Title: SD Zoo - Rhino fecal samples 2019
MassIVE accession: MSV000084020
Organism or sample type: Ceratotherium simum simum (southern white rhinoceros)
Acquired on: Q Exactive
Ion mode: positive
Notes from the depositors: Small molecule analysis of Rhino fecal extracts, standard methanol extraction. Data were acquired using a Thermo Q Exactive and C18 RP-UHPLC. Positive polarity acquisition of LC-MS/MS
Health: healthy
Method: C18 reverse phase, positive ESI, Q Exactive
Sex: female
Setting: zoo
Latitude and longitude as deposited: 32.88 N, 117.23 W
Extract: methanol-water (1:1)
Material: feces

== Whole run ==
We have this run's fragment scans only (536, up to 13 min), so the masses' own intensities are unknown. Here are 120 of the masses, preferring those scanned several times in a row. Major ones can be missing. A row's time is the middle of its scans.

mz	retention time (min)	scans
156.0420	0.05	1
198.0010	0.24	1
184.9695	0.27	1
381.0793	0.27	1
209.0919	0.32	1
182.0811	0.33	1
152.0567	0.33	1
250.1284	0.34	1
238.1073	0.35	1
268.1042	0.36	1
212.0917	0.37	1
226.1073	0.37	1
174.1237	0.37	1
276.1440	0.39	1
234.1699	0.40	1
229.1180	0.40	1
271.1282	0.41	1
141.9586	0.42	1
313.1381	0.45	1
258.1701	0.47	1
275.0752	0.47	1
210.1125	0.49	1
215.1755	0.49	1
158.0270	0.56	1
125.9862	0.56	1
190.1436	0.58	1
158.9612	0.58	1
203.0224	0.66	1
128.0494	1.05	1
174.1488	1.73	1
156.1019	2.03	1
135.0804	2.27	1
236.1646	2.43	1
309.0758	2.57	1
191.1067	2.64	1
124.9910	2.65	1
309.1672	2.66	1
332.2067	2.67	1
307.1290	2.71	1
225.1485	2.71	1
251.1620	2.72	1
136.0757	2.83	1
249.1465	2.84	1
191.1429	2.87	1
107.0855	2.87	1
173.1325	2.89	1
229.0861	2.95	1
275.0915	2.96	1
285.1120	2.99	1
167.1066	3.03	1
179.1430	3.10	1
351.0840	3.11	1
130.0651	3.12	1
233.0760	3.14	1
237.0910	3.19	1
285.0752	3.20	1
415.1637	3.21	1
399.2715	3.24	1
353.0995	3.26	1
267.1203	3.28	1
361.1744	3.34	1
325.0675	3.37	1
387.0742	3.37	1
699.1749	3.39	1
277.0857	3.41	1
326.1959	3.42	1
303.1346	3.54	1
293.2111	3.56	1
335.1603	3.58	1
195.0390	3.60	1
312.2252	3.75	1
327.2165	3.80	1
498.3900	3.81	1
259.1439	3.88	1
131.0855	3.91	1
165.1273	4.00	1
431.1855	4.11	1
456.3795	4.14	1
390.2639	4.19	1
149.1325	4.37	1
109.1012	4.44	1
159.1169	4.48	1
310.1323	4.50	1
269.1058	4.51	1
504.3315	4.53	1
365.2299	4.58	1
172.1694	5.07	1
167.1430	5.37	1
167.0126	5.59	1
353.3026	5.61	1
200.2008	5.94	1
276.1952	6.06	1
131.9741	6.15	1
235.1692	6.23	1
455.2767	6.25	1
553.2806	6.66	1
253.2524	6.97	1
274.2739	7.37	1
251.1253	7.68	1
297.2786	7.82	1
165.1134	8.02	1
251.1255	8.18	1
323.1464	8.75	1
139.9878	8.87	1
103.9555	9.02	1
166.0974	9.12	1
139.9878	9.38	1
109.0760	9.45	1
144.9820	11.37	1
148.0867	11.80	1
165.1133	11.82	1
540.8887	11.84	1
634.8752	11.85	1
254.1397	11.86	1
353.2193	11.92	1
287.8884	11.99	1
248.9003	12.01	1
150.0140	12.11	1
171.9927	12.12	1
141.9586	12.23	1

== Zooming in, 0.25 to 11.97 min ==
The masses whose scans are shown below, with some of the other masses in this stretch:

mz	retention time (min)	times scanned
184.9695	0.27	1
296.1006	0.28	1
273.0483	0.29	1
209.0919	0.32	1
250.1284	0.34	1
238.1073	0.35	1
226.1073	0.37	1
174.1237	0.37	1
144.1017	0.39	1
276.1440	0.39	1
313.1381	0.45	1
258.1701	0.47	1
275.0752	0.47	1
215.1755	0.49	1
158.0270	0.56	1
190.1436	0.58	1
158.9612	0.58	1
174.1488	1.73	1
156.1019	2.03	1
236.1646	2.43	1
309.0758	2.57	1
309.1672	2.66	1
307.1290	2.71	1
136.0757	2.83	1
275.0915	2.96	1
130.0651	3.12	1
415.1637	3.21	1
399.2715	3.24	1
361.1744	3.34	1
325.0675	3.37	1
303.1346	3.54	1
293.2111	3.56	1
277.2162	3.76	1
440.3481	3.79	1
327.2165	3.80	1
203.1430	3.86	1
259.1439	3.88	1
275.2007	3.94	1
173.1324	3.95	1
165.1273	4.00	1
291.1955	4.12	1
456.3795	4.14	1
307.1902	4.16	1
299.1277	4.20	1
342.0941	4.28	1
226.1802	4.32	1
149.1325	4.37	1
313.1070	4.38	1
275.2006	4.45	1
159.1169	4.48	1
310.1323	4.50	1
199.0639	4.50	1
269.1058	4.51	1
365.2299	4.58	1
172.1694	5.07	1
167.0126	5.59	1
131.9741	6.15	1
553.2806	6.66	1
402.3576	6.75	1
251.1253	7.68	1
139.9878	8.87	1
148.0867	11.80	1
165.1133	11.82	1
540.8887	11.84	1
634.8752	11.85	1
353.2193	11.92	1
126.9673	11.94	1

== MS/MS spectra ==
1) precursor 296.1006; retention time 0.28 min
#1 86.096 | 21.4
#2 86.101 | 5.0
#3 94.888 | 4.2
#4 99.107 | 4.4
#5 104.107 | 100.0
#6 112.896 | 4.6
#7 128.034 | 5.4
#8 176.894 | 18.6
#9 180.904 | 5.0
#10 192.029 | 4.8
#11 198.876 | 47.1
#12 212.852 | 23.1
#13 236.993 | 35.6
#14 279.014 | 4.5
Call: Low-mass fragments fit 128.034 C5H6NO3+, 104.107 C5H14NO+, 86.096 C5H12N+.

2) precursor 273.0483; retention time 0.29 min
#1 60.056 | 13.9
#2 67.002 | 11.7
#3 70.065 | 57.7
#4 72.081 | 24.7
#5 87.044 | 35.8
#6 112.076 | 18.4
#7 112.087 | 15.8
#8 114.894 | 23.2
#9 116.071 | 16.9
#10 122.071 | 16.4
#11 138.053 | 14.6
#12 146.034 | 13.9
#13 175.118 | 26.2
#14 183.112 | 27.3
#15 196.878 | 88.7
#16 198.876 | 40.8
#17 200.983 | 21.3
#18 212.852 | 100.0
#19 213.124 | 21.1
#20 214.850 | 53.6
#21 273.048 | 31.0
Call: Low-mass fragments fit 122.071 C6H8N3+, 116.071 C5H10NO2+, 112.087 C5H10N3+, 87.044 C4H7O2+, 72.081 C4H10N+, 70.065 C4H8N+.

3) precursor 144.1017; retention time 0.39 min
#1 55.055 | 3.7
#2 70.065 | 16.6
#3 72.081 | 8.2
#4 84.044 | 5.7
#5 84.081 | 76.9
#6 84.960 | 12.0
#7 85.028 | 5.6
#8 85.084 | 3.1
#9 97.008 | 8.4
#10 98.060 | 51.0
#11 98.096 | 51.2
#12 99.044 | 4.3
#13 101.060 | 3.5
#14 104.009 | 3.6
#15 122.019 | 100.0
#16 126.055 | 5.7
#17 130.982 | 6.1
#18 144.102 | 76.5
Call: The ion is C7H14NO2+. Confidence 1.00.
Annotated peaks: 144.102 = C7H14NO2+ precursor; 99.044 = C5H7O2+ (loss of C2H7N); 98.096 = C6H12N+ (loss of CH2O2); 98.060 = C5H8NO+ (loss of C2H6O); 85.028 = C4H5O2+ (loss of C3H9N); 84.081 = C5H10N+ (loss of C2H4O2); 84.044 = C4H6NO+ (loss of C3H8O); 72.081 = C4H10N+ (loss of C3H4O2); 70.065 = C4H8N+ (loss of C3H6O2)

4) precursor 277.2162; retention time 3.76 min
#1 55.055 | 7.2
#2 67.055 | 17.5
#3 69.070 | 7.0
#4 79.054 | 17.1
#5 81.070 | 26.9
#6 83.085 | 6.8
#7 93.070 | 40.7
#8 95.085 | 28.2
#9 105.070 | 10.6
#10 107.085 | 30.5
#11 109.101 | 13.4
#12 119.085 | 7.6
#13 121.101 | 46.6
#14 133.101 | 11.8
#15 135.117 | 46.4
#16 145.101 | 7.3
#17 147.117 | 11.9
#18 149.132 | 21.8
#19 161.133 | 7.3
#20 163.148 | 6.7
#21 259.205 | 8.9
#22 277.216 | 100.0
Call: The ion is C18H29O2+. Confidence 1.00.
Annotated peaks: 277.216 = C18H29O2+ precursor; 259.205 = C18H27O+ (loss of H2O); 163.148 = C12H19+; 161.133 = C12H17+; 149.132 = C11H17+; 147.117 = C11H15+; 145.101 = C11H13+; 135.117 = C10H15+; 133.101 = C10H13+; 121.101 = C9H13+; 119.085 = C9H11+; 109.101 = C8H13+; 107.085 = C8H11+; 105.070 = C8H9+; 95.085 = C7H11+; 93.070 = C7H9+; 83.085 = C6H11+; 81.070 = C6H9+; 79.054 = C6H7+; 69.070 = C5H9+; 67.055 = C5H7+; 55.055 = C4H7+

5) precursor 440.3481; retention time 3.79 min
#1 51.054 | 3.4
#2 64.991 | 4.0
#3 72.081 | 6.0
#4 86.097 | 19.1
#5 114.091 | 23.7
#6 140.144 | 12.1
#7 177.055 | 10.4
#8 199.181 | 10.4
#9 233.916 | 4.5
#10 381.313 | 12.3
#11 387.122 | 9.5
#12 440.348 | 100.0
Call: Low-mass fragments fit 140.144 C9H18N+, 114.091 C6H12NO+, 86.097 C5H12N+, 72.081 C4H10N+.

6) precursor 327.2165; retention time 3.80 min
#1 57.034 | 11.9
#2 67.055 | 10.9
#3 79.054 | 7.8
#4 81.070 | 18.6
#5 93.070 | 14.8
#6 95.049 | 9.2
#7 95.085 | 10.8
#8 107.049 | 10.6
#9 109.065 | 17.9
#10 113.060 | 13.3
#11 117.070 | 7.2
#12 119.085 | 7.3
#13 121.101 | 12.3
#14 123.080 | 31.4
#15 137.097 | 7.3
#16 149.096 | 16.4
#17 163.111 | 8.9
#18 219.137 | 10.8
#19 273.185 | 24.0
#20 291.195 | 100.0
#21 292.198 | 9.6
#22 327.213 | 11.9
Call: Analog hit: FA 18:2;O3 | [M+H-H2O]+ | delta +15.9949 | +O. Ion formula C18H31O5+. The scaffold is a hypothesis.
Annotated peaks: 327.213 = C18H31O5+ precursor; 291.195 = C18H27O3+ (loss of 2 H2O); 273.185 = C18H25O2+ (loss of 3 H2O); 163.111 = C11H15O+; 149.096 = C10H13O+; 137.097 = C9H13O+; 123.080 = C8H11O+; 121.101 = C9H13+; 119.085 = C9H11+; 117.070 = C9H9+; 113.060 = C6H9O2+; 109.065 = C7H9O+; 107.049 = C7H7O+; 95.085 = C7H11+; 95.049 = C6H7O+; 93.070 = C7H9+; 81.070 = C6H9+; 79.054 = C6H7+; 67.055 = C5H7+

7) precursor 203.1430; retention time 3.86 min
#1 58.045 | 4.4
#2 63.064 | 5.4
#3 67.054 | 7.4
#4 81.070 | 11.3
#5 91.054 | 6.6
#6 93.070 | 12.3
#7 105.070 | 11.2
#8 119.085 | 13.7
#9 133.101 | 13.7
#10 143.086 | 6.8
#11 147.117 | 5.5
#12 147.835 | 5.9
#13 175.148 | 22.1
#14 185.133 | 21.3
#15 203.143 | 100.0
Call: The ion is C14H19O+. Confidence 1.00.
Annotated peaks: 203.143 = C14H19O+ precursor; 185.133 = C14H17+ (loss of H2O); 175.148 = C13H19+ (loss of CO); 147.117 = C11H15+ (loss of C3H4O); 143.086 = C11H11+ (loss of C3H8O); 133.101 = C10H13+ (loss of C4H6O); 119.085 = C9H11+ (loss of C5H8O); 105.070 = C8H9+ (loss of C6H10O); 93.070 = C7H9+; 91.054 = C7H7+; 81.070 = C6H9+; 67.054 = C5H7+

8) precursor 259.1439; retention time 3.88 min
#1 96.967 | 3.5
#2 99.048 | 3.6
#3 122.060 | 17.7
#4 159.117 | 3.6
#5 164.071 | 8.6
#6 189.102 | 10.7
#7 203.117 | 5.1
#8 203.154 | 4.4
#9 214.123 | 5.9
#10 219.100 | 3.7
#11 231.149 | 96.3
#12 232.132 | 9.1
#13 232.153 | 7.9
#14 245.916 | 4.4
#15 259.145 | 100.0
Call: The ion is C15H19N2O2+. Confidence 1.00.
Annotated peaks: 259.145 = C15H19N2O2+ precursor; 231.149 = C14H19N2O+ (loss of CO); 214.123 = C14H16NO+ (loss of CH3NO); 203.154 = C13H19N2+ (loss of C2O2); 189.102 = C11H13N2O+ (loss of C4H6O); 164.071 = C9H10NO2+ (loss of C6H9N); 122.060 = C7H8NO+

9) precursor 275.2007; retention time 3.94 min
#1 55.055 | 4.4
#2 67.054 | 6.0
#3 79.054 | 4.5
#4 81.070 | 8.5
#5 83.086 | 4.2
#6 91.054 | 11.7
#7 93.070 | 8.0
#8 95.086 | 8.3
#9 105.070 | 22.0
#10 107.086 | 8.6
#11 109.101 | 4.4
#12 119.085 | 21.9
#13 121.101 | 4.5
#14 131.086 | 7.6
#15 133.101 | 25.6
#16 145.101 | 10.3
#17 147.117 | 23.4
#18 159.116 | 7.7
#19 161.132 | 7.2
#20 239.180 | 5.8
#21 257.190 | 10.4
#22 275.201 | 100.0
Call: The ion is C18H27O2+. Confidence 1.00. Likely class: Fatty Acyls.
Annotated peaks: 275.201 = C18H27O2+ precursor; 257.190 = C18H25O+ (loss of H2O); 239.180 = C18H23+ (loss of 2 H2O); 161.132 = C12H17+; 159.116 = C12H15+; 147.117 = C11H15+; 145.101 = C11H13+; 133.101 = C10H13+; 131.086 = C10H11+; 121.101 = C9H13+; 119.085 = C9H11+; 109.101 = C8H13+; 107.086 = C8H11+; 105.070 = C8H9+; 95.086 = C7H11+; 93.070 = C7H9+; 91.054 = C7H7+; 83.086 = C6H11+; 81.070 = C6H9+; 79.054 = C6H7+; 67.054 = C5H7+; 55.055 = C4H7+

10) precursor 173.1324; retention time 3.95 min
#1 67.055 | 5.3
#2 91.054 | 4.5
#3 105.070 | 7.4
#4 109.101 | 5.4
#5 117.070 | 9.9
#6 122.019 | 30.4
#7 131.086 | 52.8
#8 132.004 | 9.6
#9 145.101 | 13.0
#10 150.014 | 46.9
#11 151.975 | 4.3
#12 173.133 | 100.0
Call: The ion is C13H17+. Confidence 0.95.
Possible structures for C13H18O [M+H-H2O]+ (probability): 1,4,4-trimethyl-2,3-dihydronaphthalen-1-ol, CC1(C)CCC(C)(O)c2ccccc21 (0.06); 2-(5,6,7,8-tetrahydronaphthalen-2-yl)propan-2-ol, CC(C)(O)c1ccc2c(c1)CCCC2 (0.04); 2-(5,6,7,8-tetrahydronaphthalen-1-yl)propan-2-ol, CC(C)(O)c1cccc2c1CCCC2 (0.03); none of these (0.87)
Annotated peaks: 173.133 = C13H17+ precursor; 145.101 = C11H13+ (loss of C2H4); 131.086 = C10H11+ (loss of C3H6); 117.070 = C9H9+ (loss of C4H8); 109.101 = C8H13+ (loss of C5H4); 105.070 = C8H9+ (loss of C5H8); 91.054 = C7H7+ (loss of C6H10); 67.055 = C5H7+

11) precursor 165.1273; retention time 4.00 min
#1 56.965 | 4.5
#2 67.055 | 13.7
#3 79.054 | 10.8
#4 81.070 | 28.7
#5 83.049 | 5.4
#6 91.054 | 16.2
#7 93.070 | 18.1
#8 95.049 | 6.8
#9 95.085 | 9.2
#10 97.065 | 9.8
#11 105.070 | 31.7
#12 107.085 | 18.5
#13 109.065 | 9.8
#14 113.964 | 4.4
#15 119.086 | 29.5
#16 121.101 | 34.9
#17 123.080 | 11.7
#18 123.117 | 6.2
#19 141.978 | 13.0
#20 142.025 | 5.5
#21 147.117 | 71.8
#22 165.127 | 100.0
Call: The ion is C11H17O+. Confidence 1.00. Likely class: Organooxygen compounds.
Annotated peaks: 165.127 = C11H17O+ precursor; 147.117 = C11H15+ (loss of H2O); 123.117 = C9H15+ (loss of C2H2O); 123.080 = C8H11O+ (loss of C3H6); 121.101 = C9H13+ (loss of C2H4O); 119.086 = C9H11+ (loss of C2H6O); 109.065 = C7H9O+ (loss of C4H8); 107.085 = C8H11+ (loss of C3H6O); 105.070 = C8H9+ (loss of C3H8O); 97.065 = C6H9O+ (loss of C5H8); 95.085 = C7H11+ (loss of C4H6O); 95.049 = C6H7O+ (loss of C5H10); 93.070 = C7H9+ (loss of C4H8O); 91.054 = C7H7+ (loss of C4H10O); 83.049 = C5H7O+ (loss of C6H10); 81.070 = C6H9+ (loss of C5H8O); 79.054 = C6H7+ (loss of C5H10O); 67.055 = C5H7+ (loss of C6H10O)

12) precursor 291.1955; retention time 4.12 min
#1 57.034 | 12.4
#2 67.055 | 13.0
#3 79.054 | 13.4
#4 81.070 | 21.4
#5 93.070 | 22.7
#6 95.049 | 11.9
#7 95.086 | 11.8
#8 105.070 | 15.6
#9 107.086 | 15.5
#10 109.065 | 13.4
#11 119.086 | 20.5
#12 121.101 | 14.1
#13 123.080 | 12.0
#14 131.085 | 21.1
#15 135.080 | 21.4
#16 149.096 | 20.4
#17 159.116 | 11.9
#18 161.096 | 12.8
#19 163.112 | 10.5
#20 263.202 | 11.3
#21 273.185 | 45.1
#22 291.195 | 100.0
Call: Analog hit: 8-[3-oxo-2-[(E)-pent-2-enyl]cyclopenten-1-yl]octanoic acid | CCC=CCC1=C(CCCCCCCC(=O)O)CCC1=O | [M+H]+ | delta -2.0157 | -H2. That gives C18H26O3 ([M+H]+). Likely change: two fewer hydrogens (one more ring or double bond). The link is tentative.
Annotated peaks: 291.195 = C18H27O3+ precursor; 273.185 = C18H25O2+ (loss of H2O); 163.112 = C11H15O+; 161.096 = C11H13O+; 159.116 = C12H15+; 149.096 = C10H13O+; 135.080 = C9H11O+; 131.085 = C10H11+; 123.080 = C8H11O+; 121.101 = C9H13+; 119.086 = C9H11+; 109.065 = C7H9O+; 107.086 = C8H11+; 105.070 = C8H9+; 95.086 = C7H11+; 95.049 = C6H7O+; 93.070 = C7H9+; 81.070 = C6H9+; 79.054 = C6H7+

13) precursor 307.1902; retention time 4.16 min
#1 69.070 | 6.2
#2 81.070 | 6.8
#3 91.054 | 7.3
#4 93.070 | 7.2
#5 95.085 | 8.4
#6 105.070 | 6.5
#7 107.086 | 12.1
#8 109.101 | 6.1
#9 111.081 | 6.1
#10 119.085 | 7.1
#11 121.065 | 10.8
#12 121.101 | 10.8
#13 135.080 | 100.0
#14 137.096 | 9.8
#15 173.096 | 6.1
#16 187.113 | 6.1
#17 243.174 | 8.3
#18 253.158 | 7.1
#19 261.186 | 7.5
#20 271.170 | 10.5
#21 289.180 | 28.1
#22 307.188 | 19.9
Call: The ion is C18H27O4+. Confidence 0.99.
Annotated peaks: 307.188 = C18H27O4+ precursor; 289.180 = C18H25O3+ (loss of H2O); 271.170 = C18H23O2+ (loss of 2 H2O); 261.186 = C17H25O2+ (loss of CH2O2); 243.174 = C17H23O+ (loss of CH2O2 + H2O); 187.113 = C13H15O+; 173.096 = C12H13O+; 137.096 = C9H13O+; 135.080 = C9H11O+; 121.101 = C9H13+; 121.065 = C8H9O+; 119.085 = C9H11+; 111.081 = C7H11O+; 109.101 = C8H13+; 107.086 = C8H11+; 105.070 = C8H9+; 95.085 = C7H11+; 93.070 = C7H9+; 91.054 = C7H7+; 81.070 = C6H9+; 69.070 = C5H9+

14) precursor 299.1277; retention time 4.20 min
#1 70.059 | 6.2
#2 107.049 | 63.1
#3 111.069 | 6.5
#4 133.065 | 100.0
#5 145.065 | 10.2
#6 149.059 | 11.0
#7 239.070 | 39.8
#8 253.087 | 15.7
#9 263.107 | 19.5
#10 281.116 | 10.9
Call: Formula C18H18O4, ion [M+H]+. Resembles Enterolactone (O=C1OCC(Cc2cccc(O)c2)C1Cc1cccc(O)c1) but not peak for peak; possibly an isomer.
Annotated peaks: 281.116 = C18H17O3+ (loss of H2O); 263.107 = C18H15O2+ (loss of 2 H2O); 149.059 = C9H9O2+; 145.065 = C10H9O+; 133.065 = C9H9O+; 107.049 = C7H7O+

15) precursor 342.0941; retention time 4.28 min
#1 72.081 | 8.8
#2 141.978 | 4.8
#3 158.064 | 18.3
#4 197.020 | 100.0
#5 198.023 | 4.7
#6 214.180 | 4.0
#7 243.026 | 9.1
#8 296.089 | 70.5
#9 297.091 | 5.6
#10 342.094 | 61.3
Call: Likely formula C14H19N3O3S2 ([M+H]+, ion C14H20N3O3S2+). Confidence 0.97.
Possible structures for C14H19N3O3S2 [M+H]+ (probability): CCc1nc(C2=NC(C(=O)NC(C(=O)O)C(C)C)CS2)cs1 (in silico) (0.11); none of these (0.89)
Annotated peaks: 342.094 = C14H20N3O3S2+ precursor; 296.089 = C13H18N3OS2+ (loss of CH2O2); 243.026 = C9H11N2O2S2+ (loss of C5H9NO); 197.020 = C8H9N2S2+; 158.064 = C7H12NOS+; 141.978 = C5H4NS2+; 72.081 = C4H10N+

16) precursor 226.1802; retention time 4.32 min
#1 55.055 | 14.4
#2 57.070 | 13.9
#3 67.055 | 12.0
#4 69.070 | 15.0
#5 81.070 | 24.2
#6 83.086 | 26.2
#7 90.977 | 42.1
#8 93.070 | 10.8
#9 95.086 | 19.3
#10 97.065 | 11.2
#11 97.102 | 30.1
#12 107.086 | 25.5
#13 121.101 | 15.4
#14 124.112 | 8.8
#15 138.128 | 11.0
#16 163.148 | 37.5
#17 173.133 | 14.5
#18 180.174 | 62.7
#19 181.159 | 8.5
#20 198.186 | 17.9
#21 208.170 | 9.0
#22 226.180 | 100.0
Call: The ion is C13H24NO2+. Confidence 1.00.
Annotated peaks: 226.180 = C13H24NO2+ precursor; 208.170 = C13H22NO+ (loss of H2O); 198.186 = C12H24NO+ (loss of CO); 181.159 = C12H21O+ (loss of CH3NO); 180.174 = C12H22N+ (loss of CH2O2); 173.133 = C13H17+ (loss of 2 H2O + NH3); 163.148 = C12H19+ (loss of CH5NO2); 138.128 = C9H16N+ (loss of C4H8O2); 124.112 = C8H14N+; 121.101 = C9H13+; 107.086 = C8H11+; 97.102 = C7H13+; 97.065 = C6H9O+; 95.086 = C7H11+; 93.070 = C7H9+; 83.086 = C6H11+; 81.070 = C6H9+; 69.070 = C5H9+; 67.055 = C5H7+; 57.070 = C4H9+; 55.055 = C4H7+

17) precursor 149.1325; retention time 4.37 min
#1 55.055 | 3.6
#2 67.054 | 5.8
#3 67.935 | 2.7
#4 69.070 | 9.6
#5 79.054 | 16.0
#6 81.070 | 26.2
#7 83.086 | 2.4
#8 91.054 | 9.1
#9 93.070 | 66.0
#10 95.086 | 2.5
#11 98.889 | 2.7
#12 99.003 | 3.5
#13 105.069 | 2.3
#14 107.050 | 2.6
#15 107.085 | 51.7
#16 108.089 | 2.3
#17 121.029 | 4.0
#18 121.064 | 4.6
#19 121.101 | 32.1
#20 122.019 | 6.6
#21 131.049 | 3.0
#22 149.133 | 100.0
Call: The ion is C11H17+. Confidence 1.00.
Annotated peaks: 149.133 = C11H17+ precursor; 121.101 = C9H13+ (loss of C2H4); 107.085 = C8H11+ (loss of C3H6); 93.070 = C7H9+ (loss of C4H8); 91.054 = C7H7+ (loss of C4H10); 81.070 = C6H9+ (loss of C5H8); 79.054 = C6H7+ (loss of C5H10); 69.070 = C5H9+ (loss of C6H8); 67.054 = C5H7+ (loss of C6H10); 55.055 = C4H7+ (loss of C7H10)

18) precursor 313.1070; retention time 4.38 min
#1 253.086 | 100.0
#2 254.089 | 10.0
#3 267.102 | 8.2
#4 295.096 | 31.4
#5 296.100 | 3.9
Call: The ion is C18H17O5+. Confidence 1.00.
Annotated peaks: 295.096 = C18H15O4+ (loss of H2O); 267.102 = C17H15O3+ (loss of CH2O2); 253.086 = C16H13O3+ (loss of C2H4O2)

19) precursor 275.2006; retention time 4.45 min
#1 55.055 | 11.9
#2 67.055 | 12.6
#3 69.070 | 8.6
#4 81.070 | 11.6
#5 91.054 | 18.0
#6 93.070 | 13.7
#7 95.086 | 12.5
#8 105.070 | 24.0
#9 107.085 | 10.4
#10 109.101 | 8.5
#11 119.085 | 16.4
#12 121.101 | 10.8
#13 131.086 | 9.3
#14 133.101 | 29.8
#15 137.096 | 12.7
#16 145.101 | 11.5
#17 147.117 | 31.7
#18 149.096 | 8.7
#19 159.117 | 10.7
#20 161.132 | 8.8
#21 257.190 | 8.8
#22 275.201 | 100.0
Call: The ion is C18H27O2+. Confidence 1.00.
Annotated peaks: 275.201 = C18H27O2+ precursor; 257.190 = C18H25O+ (loss of H2O); 161.132 = C12H17+; 159.117 = C12H15+; 149.096 = C10H13O+; 147.117 = C11H15+; 145.101 = C11H13+; 137.096 = C9H13O+; 133.101 = C10H13+; 131.086 = C10H11+; 121.101 = C9H13+; 119.085 = C9H11+; 109.101 = C8H13+; 107.085 = C8H11+; 105.070 = C8H9+; 95.086 = C7H11+; 93.070 = C7H9+; 91.054 = C7H7+; 81.070 = C6H9+; 69.070 = C5H9+; 67.055 = C5H7+; 55.055 = C4H7+

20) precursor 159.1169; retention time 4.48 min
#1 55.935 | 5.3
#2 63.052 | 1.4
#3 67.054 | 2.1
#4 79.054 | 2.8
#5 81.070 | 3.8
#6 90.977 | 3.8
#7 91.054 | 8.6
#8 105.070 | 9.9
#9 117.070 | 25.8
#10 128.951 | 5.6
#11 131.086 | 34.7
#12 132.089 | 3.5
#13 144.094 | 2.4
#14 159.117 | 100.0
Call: The ion is C12H15+. Confidence 1.00.
Annotated peaks: 159.117 = C12H15+ precursor; 131.086 = C10H11+ (loss of C2H4); 117.070 = C9H9+ (loss of C3H6); 105.070 = C8H9+ (loss of C4H6); 91.054 = C7H7+ (loss of C5H8); 81.070 = C6H9+ (loss of C6H6); 79.054 = C6H7+ (loss of C6H8); 67.054 = C5H7+ (loss of C7H8)

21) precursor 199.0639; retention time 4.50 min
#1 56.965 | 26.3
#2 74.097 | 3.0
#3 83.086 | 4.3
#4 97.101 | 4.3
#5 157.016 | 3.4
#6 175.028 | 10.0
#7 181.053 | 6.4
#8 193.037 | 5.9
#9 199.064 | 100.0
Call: Precursor loses H2O to 181.053, C3H6 to 157.016. Low-mass fragments fit 83.086 C6H11+.

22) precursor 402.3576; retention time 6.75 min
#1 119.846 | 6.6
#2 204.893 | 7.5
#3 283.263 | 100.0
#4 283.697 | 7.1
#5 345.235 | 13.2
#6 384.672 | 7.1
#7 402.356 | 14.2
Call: Best ion formula, uncertain: C23H48NO4+. Confidence 0.71.
Annotated peaks: 402.356 = C23H48NO4+ precursor; 283.263 = C18H35O2+

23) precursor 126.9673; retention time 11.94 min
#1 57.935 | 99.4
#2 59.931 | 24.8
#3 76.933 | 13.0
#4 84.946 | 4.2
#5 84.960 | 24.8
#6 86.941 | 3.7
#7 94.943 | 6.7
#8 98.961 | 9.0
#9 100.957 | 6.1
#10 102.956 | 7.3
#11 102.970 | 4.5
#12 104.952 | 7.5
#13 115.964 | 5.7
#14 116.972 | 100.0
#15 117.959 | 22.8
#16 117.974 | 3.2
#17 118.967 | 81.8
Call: Reads as inorganic or metal-containing ion. Confidence 0.80.

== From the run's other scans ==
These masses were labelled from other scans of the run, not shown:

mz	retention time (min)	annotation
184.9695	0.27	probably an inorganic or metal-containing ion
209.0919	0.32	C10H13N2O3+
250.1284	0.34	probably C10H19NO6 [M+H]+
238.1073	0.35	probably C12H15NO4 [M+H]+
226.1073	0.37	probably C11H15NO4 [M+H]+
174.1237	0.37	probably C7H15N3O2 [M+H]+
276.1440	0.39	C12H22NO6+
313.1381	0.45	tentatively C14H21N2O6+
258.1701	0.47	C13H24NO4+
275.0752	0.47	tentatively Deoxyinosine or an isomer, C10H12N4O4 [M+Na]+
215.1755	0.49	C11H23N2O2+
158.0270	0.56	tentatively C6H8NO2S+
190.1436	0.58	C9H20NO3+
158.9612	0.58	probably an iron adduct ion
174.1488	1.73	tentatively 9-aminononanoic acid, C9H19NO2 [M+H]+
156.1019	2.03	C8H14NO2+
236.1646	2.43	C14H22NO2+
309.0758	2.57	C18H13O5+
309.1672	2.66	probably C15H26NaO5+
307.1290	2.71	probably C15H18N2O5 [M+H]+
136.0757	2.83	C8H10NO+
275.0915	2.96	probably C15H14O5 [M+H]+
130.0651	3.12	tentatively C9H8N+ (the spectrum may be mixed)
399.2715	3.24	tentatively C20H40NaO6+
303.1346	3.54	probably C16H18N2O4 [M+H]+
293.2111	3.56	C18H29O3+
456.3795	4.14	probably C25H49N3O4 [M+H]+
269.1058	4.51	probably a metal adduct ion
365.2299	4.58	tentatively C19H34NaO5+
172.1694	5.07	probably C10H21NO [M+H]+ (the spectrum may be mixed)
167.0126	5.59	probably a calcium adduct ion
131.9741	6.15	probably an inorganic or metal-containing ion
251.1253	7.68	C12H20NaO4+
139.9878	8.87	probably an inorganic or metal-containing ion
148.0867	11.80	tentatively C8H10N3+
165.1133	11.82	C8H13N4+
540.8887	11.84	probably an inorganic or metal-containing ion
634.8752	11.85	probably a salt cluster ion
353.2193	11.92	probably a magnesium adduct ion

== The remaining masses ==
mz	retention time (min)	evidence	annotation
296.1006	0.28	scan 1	unknown
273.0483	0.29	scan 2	unknown
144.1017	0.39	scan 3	C7H14NO2+
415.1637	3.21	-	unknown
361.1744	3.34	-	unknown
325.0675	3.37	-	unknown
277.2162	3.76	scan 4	C18H29O2+
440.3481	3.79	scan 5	unknown
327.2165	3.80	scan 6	C18H31O5+
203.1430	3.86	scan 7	C14H19O+
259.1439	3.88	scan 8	C15H19N2O2+
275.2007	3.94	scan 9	C18H27O2+
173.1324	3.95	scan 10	C13H17+
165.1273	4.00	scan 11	C11H17O+
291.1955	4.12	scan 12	probably C18H26O3 [M+H]+
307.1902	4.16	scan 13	C18H27O4+
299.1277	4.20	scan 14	tentatively Enterolactone or an isomer, C18H18O4 [M+H]+
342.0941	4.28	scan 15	probably C14H19N3O3S2 [M+H]+
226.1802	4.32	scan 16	C13H24NO2+
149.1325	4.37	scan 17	C11H17+
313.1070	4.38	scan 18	C18H17O5+
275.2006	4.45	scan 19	C18H27O2+
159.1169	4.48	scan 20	C12H15+
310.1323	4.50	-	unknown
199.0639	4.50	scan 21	unknown
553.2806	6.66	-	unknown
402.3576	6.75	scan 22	tentatively C23H48NO4+
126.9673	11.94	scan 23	probably an inorganic or metal-containing ion